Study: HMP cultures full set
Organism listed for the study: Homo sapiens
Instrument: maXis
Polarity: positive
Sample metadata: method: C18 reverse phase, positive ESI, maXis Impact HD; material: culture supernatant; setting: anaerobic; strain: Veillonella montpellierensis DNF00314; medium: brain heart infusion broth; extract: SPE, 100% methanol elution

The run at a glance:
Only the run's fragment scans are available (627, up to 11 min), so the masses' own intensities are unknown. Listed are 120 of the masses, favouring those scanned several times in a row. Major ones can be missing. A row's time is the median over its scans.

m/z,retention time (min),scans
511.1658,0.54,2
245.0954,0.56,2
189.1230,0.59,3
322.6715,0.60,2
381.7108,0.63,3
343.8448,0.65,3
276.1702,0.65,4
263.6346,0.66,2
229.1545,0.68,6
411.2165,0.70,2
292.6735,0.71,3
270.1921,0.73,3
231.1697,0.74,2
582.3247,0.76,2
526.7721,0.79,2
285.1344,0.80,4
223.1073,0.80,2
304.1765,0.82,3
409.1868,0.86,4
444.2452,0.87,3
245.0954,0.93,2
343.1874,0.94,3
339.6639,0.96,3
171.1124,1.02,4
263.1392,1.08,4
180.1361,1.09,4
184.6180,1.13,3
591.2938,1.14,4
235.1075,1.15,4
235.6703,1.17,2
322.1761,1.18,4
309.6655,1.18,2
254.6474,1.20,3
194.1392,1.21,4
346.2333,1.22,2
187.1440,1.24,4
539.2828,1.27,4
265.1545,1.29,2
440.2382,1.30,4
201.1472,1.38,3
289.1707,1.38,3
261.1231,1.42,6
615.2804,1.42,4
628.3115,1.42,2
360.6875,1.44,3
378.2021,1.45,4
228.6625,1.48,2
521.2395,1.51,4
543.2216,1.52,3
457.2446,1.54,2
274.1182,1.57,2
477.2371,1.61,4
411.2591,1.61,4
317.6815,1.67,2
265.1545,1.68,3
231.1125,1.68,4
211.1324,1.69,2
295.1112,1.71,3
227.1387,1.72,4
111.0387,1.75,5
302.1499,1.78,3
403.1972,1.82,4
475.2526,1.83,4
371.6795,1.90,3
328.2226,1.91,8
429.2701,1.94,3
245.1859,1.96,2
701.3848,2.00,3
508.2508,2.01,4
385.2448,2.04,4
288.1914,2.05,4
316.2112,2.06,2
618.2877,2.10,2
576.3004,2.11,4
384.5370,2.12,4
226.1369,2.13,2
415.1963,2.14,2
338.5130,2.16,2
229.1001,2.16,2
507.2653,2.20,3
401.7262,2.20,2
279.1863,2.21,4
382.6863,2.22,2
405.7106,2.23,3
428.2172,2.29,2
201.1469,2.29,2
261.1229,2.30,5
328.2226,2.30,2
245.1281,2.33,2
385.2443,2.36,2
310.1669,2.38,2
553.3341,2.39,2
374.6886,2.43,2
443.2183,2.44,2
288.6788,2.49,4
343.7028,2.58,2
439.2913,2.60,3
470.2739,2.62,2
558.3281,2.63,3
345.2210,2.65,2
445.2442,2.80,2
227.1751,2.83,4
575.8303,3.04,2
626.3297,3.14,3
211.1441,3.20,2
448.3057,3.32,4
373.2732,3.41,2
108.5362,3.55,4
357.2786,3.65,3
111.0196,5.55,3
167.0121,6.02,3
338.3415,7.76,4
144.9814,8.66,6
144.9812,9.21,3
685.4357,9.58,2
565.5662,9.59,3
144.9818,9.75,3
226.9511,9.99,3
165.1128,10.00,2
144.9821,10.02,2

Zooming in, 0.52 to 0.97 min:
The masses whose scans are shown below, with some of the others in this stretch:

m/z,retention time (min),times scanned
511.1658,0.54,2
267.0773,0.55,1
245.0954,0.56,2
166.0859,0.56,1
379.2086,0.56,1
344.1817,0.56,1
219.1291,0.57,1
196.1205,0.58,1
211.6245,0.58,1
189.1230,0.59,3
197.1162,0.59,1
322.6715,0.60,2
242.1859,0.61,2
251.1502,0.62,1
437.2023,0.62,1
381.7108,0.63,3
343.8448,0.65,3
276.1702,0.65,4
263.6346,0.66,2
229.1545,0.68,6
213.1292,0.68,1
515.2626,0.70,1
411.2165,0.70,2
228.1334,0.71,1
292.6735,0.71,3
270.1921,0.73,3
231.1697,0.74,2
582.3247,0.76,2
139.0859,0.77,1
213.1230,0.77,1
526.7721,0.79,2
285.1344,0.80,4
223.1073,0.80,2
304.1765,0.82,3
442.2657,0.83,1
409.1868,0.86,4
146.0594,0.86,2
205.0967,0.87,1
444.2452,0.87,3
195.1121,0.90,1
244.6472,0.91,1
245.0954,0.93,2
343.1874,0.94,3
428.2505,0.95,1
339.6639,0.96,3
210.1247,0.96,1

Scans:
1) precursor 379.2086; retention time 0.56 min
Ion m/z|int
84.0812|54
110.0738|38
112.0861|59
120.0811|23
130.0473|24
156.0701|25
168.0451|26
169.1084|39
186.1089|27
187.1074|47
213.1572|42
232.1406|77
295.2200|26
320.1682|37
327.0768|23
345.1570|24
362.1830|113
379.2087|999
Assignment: Ion C17H27N6O4+, likely [M+H]+ of C17H26N6O4; structure open. A better scan would help confirm this. Confidence 0.71.
Possible structures for C17H26N6O4 [M+H]+ (probability): Gly-Arg-Phe, NCC(=O)NC(CCCN=C(N)N)C(=O)NC(Cc1ccccc1)C(=O)O, p=14%; Arg-Gly-Phe, NC(N)=NCCCC(N)C(=O)NCC(=O)NC(Cc1ccccc1)C(=O)O, p=13%; Phe-Gly-Arg, NC(N)=NCCCC(NC(=O)CNC(=O)C(N)Cc1ccccc1)C(=O)O, p=7%; Phe-Arg-Gly, NC(N)=NCCCC(NC(=O)C(N)Cc1ccccc1)C(=O)NCC(=O)O, p=7%; Gly-Phe-Arg, NCC(=O)NC(Cc1ccccc1)C(=O)NC(CCCN=C(N)N)C(=O)O, p=5%; something else, p=54%
Fragment ions: 84.0812: C5H10N+; 112.0861: C5H10N3+; 168.0451: C11H6NO+; 169.1084: C7H13N4O+; 187.1074: C8H15N2O3+ (loss of C9H12N4O); 232.1406: C8H18N5O3+ (loss of C9H9NO); 362.1830: C17H24N5O4+ (loss of NH3); 379.2087: C17H27N6O4+ (precursor)

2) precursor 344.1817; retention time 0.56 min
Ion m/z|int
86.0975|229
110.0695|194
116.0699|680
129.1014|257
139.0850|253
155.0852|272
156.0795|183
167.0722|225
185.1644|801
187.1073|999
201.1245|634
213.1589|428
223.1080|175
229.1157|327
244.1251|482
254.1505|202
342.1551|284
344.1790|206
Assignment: Tentative composition C15H26N3O6+. Confidence 0.59.
Fragment ions: 116.0699: C5H10NO2+; 129.1014: C6H13N2O+; 139.0850: C7H11N2O+; 155.0852: C12H11+; 156.0795: C11H10N+; 167.0722: C12H9N+•; 185.1644: C10H21N2O+ (loss of C5H5NO5); 187.1073: C8H15N2O3+ (loss of C7H11NO3); 201.1245: C12H15N3+•; 213.1589: C11H21N2O2+ (loss of C4H5NO4); 223.1080: C11H15N2O3+ (loss of C4H11NO3); 344.1790: C15H26N3O6+ (precursor)

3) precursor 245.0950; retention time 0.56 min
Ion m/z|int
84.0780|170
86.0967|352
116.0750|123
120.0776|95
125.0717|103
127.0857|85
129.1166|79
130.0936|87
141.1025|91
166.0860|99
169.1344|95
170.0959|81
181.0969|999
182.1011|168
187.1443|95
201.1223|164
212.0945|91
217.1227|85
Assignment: Ion C10H17N2O3S+, likely [M+H]+ of C10H16N2O3S; structure open. A better scan would help confirm this. Confidence 0.71.
Possible structures for C10H16N2O3S [M+H]+ (probability): Cyclo(L-Pro-OMet), C[S+]([O-])CCC1NC(=O)C2CCCN2C1=O, p=14%; something else, p=86%
Fragment ions: 86.0967: C5H12N+ (loss of C5H5NO3S); 125.0717: C6H9N2O+ (loss of C4H8O2S); 127.0857: C6H11N2O+ (loss of C4H6O2S); 141.1025: C7H13N2O+ (loss of C3H4O2S); 166.0860: C9H12NO2+ (loss of CH5NOS); 181.0969: C9H13N2O2+ (loss of CH4OS); 201.1223: C9H17N2O3+ (loss of CS)

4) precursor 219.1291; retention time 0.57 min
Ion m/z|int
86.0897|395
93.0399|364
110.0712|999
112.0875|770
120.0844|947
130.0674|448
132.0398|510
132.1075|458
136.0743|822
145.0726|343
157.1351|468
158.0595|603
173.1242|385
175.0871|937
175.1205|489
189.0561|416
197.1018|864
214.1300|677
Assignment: Possibly a dimer of the ion at 110.0712. Losses from the precursor: CH2O2 to 173.1242. No formula scored well. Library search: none.

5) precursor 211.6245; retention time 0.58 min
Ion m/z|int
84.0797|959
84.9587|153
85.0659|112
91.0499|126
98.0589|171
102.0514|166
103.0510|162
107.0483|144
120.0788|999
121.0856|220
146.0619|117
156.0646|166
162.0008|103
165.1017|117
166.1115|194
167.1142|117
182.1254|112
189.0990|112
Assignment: No formula scored well. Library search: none.

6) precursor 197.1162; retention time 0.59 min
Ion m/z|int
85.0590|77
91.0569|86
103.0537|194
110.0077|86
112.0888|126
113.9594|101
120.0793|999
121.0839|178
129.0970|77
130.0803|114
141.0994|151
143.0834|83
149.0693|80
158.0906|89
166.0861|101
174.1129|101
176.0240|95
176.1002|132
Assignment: No formula scored well. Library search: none.

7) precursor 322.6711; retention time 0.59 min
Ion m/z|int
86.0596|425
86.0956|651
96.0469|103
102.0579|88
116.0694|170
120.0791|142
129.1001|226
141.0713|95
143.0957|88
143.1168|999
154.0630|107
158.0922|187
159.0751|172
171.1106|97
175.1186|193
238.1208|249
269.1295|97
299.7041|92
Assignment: Small ions: 116.0694 C5H10NO2+, 86.0956 C5H12N+, 86.0596 C4H8NO+. No formula scored well. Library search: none.

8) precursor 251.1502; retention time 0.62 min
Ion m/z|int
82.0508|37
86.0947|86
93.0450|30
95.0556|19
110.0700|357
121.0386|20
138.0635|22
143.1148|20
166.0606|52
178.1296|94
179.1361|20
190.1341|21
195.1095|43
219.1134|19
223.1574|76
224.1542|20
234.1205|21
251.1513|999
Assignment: Ion C12H19N4O2+, likely [M+H]+ of C12H18N4O2; structure open. Confidence 0.84. Likely class: Carboxylic acids and derivatives.
Possible structures (probability): Cyclo(histidyl-leucyl), CC(C)CC1NC(=O)C(Cc2cnc[nH]2)NC1=O as [M+H]+, p=6%; Histidinyl-Isoleucine, CCC(C)C(NC(=O)C(N)Cc1c[nH]cn1)C(=O)O as [M+H-H2O]+, p=5%; something else, p=89%
Fragment ions: 93.0450: C5H5N2+ (loss of C7H14N2O2); 110.0700: C5H8N3+ (loss of C7H11NO2); 121.0386: C6H5N2O+ (loss of C6H14N2O); 166.0606: C7H8N3O2+ (loss of C5H11N); 190.1341: C11H16N3+ (loss of CH3NO2); 251.1513: C12H19N4O2+ (precursor)

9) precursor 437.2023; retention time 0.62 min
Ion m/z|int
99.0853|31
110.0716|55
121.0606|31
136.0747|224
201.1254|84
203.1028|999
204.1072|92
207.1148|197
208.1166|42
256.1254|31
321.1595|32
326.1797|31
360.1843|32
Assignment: Ion C20H29N4O7+, likely [M+H]+ of C20H28N4O7; structure open. Confidence 0.89.
Possible structures for C20H28N4O7 [M+H]+ (probability): CC(N)C(=O)NC(Cc1ccc(O)cc1)C(=O)N1CCCC1C(=O)NC(CO)C(=O)O (in silico), p=21%; something else, p=79%
Fragment ions: 110.0716: C5H8N3+; 136.0747: C8H10NO+; 203.1028: C8H15N2O4+; 207.1148: C16H15+

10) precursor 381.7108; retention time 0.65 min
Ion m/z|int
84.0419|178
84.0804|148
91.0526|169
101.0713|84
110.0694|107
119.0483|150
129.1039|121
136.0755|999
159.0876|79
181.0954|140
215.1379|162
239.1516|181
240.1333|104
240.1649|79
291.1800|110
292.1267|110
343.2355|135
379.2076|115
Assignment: Small ions: 101.0713 C4H9N2O+, 84.0804 C5H10N+. No formula scored well. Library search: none.

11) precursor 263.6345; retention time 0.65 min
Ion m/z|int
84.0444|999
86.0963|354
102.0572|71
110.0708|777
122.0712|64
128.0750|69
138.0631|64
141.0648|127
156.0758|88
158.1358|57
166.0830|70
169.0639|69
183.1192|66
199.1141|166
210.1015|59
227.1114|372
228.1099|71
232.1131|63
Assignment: No formula scored well. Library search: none.

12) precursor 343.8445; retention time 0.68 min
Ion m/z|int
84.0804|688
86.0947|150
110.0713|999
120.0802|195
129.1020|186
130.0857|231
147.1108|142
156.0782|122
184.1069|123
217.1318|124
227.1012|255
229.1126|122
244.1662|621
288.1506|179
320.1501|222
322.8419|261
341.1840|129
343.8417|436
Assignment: Small ions: 84.0804 C5H10N+. No formula scored well. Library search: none.

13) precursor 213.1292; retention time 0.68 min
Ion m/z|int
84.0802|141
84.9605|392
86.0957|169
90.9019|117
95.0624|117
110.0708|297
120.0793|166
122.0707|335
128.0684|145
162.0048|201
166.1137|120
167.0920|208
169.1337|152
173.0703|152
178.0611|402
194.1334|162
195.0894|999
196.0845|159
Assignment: No formula scored well. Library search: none.

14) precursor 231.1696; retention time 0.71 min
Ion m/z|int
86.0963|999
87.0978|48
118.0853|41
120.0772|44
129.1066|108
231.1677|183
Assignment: Likely ValylIsoleucine, CCC(C)C(NC(=O)C(N)C(C)C)C(=O)O or a close isomer (C11H22N2O3, [M+H]+). Confidence 0.72. Likely class: Carboxylic acids and derivatives. A better scan would help confirm this.
Fragment ions: 86.0963: C5H12N+ (loss of C6H11NO3); 118.0853: C5H12NO2+ (loss of C6H11NO); 231.1677: C11H23N2O3+ (precursor)

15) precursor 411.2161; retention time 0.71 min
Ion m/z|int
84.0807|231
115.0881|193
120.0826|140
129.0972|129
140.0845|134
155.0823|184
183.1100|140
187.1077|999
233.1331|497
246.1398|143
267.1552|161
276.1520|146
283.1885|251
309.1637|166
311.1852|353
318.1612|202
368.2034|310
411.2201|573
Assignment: Small ions: 84.0807 C5H10N+. No formula scored well. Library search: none.

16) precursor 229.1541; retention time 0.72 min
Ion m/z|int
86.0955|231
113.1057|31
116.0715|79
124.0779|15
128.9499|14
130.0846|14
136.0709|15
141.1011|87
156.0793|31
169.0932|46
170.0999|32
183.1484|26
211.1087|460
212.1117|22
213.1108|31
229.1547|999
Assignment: The ion is C11H21N2O3+. A better scan would help confirm this.

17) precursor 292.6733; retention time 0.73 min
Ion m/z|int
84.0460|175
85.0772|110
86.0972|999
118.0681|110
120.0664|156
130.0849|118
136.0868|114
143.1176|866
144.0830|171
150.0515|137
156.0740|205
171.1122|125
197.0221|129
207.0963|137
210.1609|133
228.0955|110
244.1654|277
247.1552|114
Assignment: Small ions: 86.0972 C5H12N+. No formula scored well. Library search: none.

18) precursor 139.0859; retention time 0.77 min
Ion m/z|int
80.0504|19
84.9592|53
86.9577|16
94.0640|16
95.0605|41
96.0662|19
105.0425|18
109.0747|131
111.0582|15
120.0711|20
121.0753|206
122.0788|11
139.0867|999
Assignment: Tentative composition C7H11N2O+. Confidence 0.73.
Fragment ions: 80.0504: C5H6N+ (loss of C2H5NO); 94.0640: C6H8N+ (loss of CH3NO); 95.0605: C5H7N2+ (loss of C2H4O); 109.0747: C6H9N2+ (loss of CH2O); 121.0753: C7H9N2+ (loss of H2O); 139.0867: C7H11N2O+ (precursor)

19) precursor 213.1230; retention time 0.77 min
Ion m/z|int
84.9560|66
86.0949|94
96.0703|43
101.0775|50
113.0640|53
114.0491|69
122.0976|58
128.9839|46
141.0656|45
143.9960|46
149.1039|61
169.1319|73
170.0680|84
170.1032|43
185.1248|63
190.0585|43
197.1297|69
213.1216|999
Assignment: The ion is C10H17N2O3+. A better scan would help confirm this.

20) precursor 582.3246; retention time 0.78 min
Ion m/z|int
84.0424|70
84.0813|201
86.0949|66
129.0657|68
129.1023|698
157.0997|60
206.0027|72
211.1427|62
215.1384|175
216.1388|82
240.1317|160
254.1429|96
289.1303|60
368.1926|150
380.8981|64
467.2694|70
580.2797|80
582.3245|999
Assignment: Ion C26H44N7O8+, likely [M+H]+ of C26H43N7O8; structure open. A better scan would help confirm this. Confidence 0.80.
Possible structures for C26H43N7O8 [M+H]+ (probability): CC(C)C(NC(=O)C1CCCN1C(=O)C(CCCCN)NC(=O)C(CCC(N)=O)NC(=O)C1CCC(=O)N1)C(=O)O (in silico), p=15%; something else, p=85%
Fragment ions: 84.0813: C5H10N+; 129.0657: C5H9N2O2+; 129.1023: C6H13N2O+; 157.0997: C12H13+; 206.0027: C4H4N3O7+; 211.1427: C11H19N2O2+; 215.1384: C10H19N2O3+; 368.1926: C16H26N5O5+; 582.3245: C26H44N7O8+ (precursor)

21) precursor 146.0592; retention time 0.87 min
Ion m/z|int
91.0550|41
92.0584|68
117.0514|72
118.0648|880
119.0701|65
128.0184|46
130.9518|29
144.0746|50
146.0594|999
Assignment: The ion is C9H8NO+. A better scan would help confirm this. Confidence 0.96.
Fragment ions: 91.0550: C7H7+ (loss of C2HNO); 118.0648: C8H8N+ (loss of CO); 146.0594: C9H8NO+ (precursor)

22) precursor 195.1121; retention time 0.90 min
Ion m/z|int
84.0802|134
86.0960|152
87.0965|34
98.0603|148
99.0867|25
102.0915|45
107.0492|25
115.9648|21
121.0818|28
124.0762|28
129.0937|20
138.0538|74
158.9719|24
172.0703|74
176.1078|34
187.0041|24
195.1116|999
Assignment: Tentative composition C10H15N2O2+. Confidence 0.85.
Fragment ions: 84.0802: C5H10N+ (loss of C5H5NO2); 86.0960: C5H12N+ (loss of C5H3NO2); 98.0603: C5H8NO+ (loss of C5H7NO); 102.0915: C5H12NO+ (loss of C5H3NO); 107.0492: C7H7O+ (loss of C3H8N2O); 124.0762: C7H10NO+ (loss of C3H5NO); 138.0538: C7H8NO2+ (loss of C3H7N); 195.1116: C10H15N2O2+ (precursor)

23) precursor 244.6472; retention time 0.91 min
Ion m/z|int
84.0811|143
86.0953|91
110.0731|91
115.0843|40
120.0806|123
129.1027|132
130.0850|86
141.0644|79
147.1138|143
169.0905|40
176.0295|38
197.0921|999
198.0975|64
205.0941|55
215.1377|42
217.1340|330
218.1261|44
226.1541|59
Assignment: No formula scored well. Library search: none.

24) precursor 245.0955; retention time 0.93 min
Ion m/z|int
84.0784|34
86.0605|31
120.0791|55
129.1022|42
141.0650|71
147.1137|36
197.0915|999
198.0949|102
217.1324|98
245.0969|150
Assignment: Tentatively CSCCC1NC(=O)C2CC(O)CN2C1=O or a related isomer (C10H16N2O3S, [M+H]+). Confidence 0.61.
Fragment ions: 129.1022: C6H13N2O+ (loss of C4H4O2S); 141.0650: C6H9N2O2+ (loss of C4H8OS); 197.0915: C9H13N2O3+ (loss of CH4S); 245.0969: C10H17N2O3S+ (precursor)

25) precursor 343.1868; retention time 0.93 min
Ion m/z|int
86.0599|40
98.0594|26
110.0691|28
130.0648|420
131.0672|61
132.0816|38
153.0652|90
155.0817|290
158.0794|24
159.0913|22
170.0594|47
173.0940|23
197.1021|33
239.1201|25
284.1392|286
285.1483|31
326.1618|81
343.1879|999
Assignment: Tentatively NC(N)=NCCCC1NC(=O)C(Cc2c[nH]c3ccccc23)NC1=O or a related isomer (C17H22N6O2, [M+H]+). Confidence 0.52.
Fragment ions: 86.0599: C4H8NO+; 98.0594: C5H8NO+; 130.0648: C9H8N+; 132.0816: C9H10N+; 153.0652: C7H9N2O2+ (loss of C10H14N4); 155.0817: C7H11N2O2+ (loss of C10H12N4); 159.0913: C10H11N2+ (loss of C7H12N4O2); 170.0594: C11H8NO+ (loss of C6H15N5O); 197.1021: C8H13N4O2+ (loss of C9H10N2); 284.1392: C16H18N3O2+ (loss of CH5N3); 326.1618: C17H20N5O2+ (loss of NH3); 343.1879: C17H23N6O2+ (precursor)

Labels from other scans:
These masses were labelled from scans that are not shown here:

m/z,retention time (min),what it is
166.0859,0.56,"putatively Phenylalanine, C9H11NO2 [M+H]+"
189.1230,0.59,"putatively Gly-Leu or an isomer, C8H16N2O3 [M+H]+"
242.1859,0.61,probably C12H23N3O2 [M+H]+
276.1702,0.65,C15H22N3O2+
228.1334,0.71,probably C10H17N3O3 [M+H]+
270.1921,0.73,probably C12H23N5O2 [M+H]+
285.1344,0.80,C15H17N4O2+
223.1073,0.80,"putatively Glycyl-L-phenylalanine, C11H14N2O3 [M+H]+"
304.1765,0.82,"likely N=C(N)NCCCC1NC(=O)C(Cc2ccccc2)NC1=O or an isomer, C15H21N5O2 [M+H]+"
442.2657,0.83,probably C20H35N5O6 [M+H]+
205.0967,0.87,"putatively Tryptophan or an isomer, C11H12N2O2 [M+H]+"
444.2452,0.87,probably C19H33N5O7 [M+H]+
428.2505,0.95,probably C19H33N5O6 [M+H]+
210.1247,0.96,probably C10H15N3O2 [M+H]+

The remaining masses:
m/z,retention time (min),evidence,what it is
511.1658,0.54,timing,probably [2M+Na]+ of the molecule that gives 245.0954 (C10H16N2O3S)
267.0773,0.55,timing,probably [M+Na]+ of the molecule that gives 245.0954 (C10H16N2O3S)
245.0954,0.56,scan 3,probably C10H16N2O3S [M+H]+
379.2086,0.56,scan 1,probably C17H26N6O4 [M+H]+
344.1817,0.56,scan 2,tentatively C15H26N3O6+
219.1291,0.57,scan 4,unassigned
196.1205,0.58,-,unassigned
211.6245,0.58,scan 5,unassigned
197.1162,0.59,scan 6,unassigned
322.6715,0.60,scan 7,unassigned
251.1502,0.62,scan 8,probably C12H18N4O2 [M+H]+
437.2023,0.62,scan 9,probably C20H28N4O7 [M+H]+
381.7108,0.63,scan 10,unassigned
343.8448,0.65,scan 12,unassigned
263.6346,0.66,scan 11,unassigned
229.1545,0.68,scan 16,probably C11H21N2O3+
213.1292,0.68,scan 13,unassigned
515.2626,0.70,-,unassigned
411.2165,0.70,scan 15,unassigned
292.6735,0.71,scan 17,unassigned
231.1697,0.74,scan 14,"likely ValylIsoleucine or an isomer, C11H22N2O3 [M+H]+"
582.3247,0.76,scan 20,probably C26H43N7O8 [M+H]+
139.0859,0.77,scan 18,tentatively C7H11N2O+
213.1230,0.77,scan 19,probably C10H17N2O3+
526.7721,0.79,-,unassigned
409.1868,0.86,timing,probably [2M+H]+ of the molecule that gives 205.0967 (putatively Tryptophan or an isomer)
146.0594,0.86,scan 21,probably C9H8NO+
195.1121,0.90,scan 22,tentatively C10H15N2O2+
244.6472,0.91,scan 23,unassigned
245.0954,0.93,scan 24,"tentatively CSCCC1NC(=O)C2CC(O)CN2C1=O or an isomer, C10H16N2O3S [M+H]+"
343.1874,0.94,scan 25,"tentatively NC(N)=NCCCC1NC(=O)C(Cc2c[nH]c3ccccc23)NC1=O or an isomer, C17H22N6O2 [M+H]+"
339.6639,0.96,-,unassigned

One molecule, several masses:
- At 0.56 min, 3 masses probably come from one molecule, C10H16N2O3S: 245.0954 [M+H]+, 267.0773 [M+Na]+ and 511.1658 [2M+Na]+.
- At 0.87 min, 2 masses probably come from one molecule, putatively Tryptophan or an isomer (C11H12N2O2): 205.0967 [M+H]+ and 409.1868 [2M+H]+.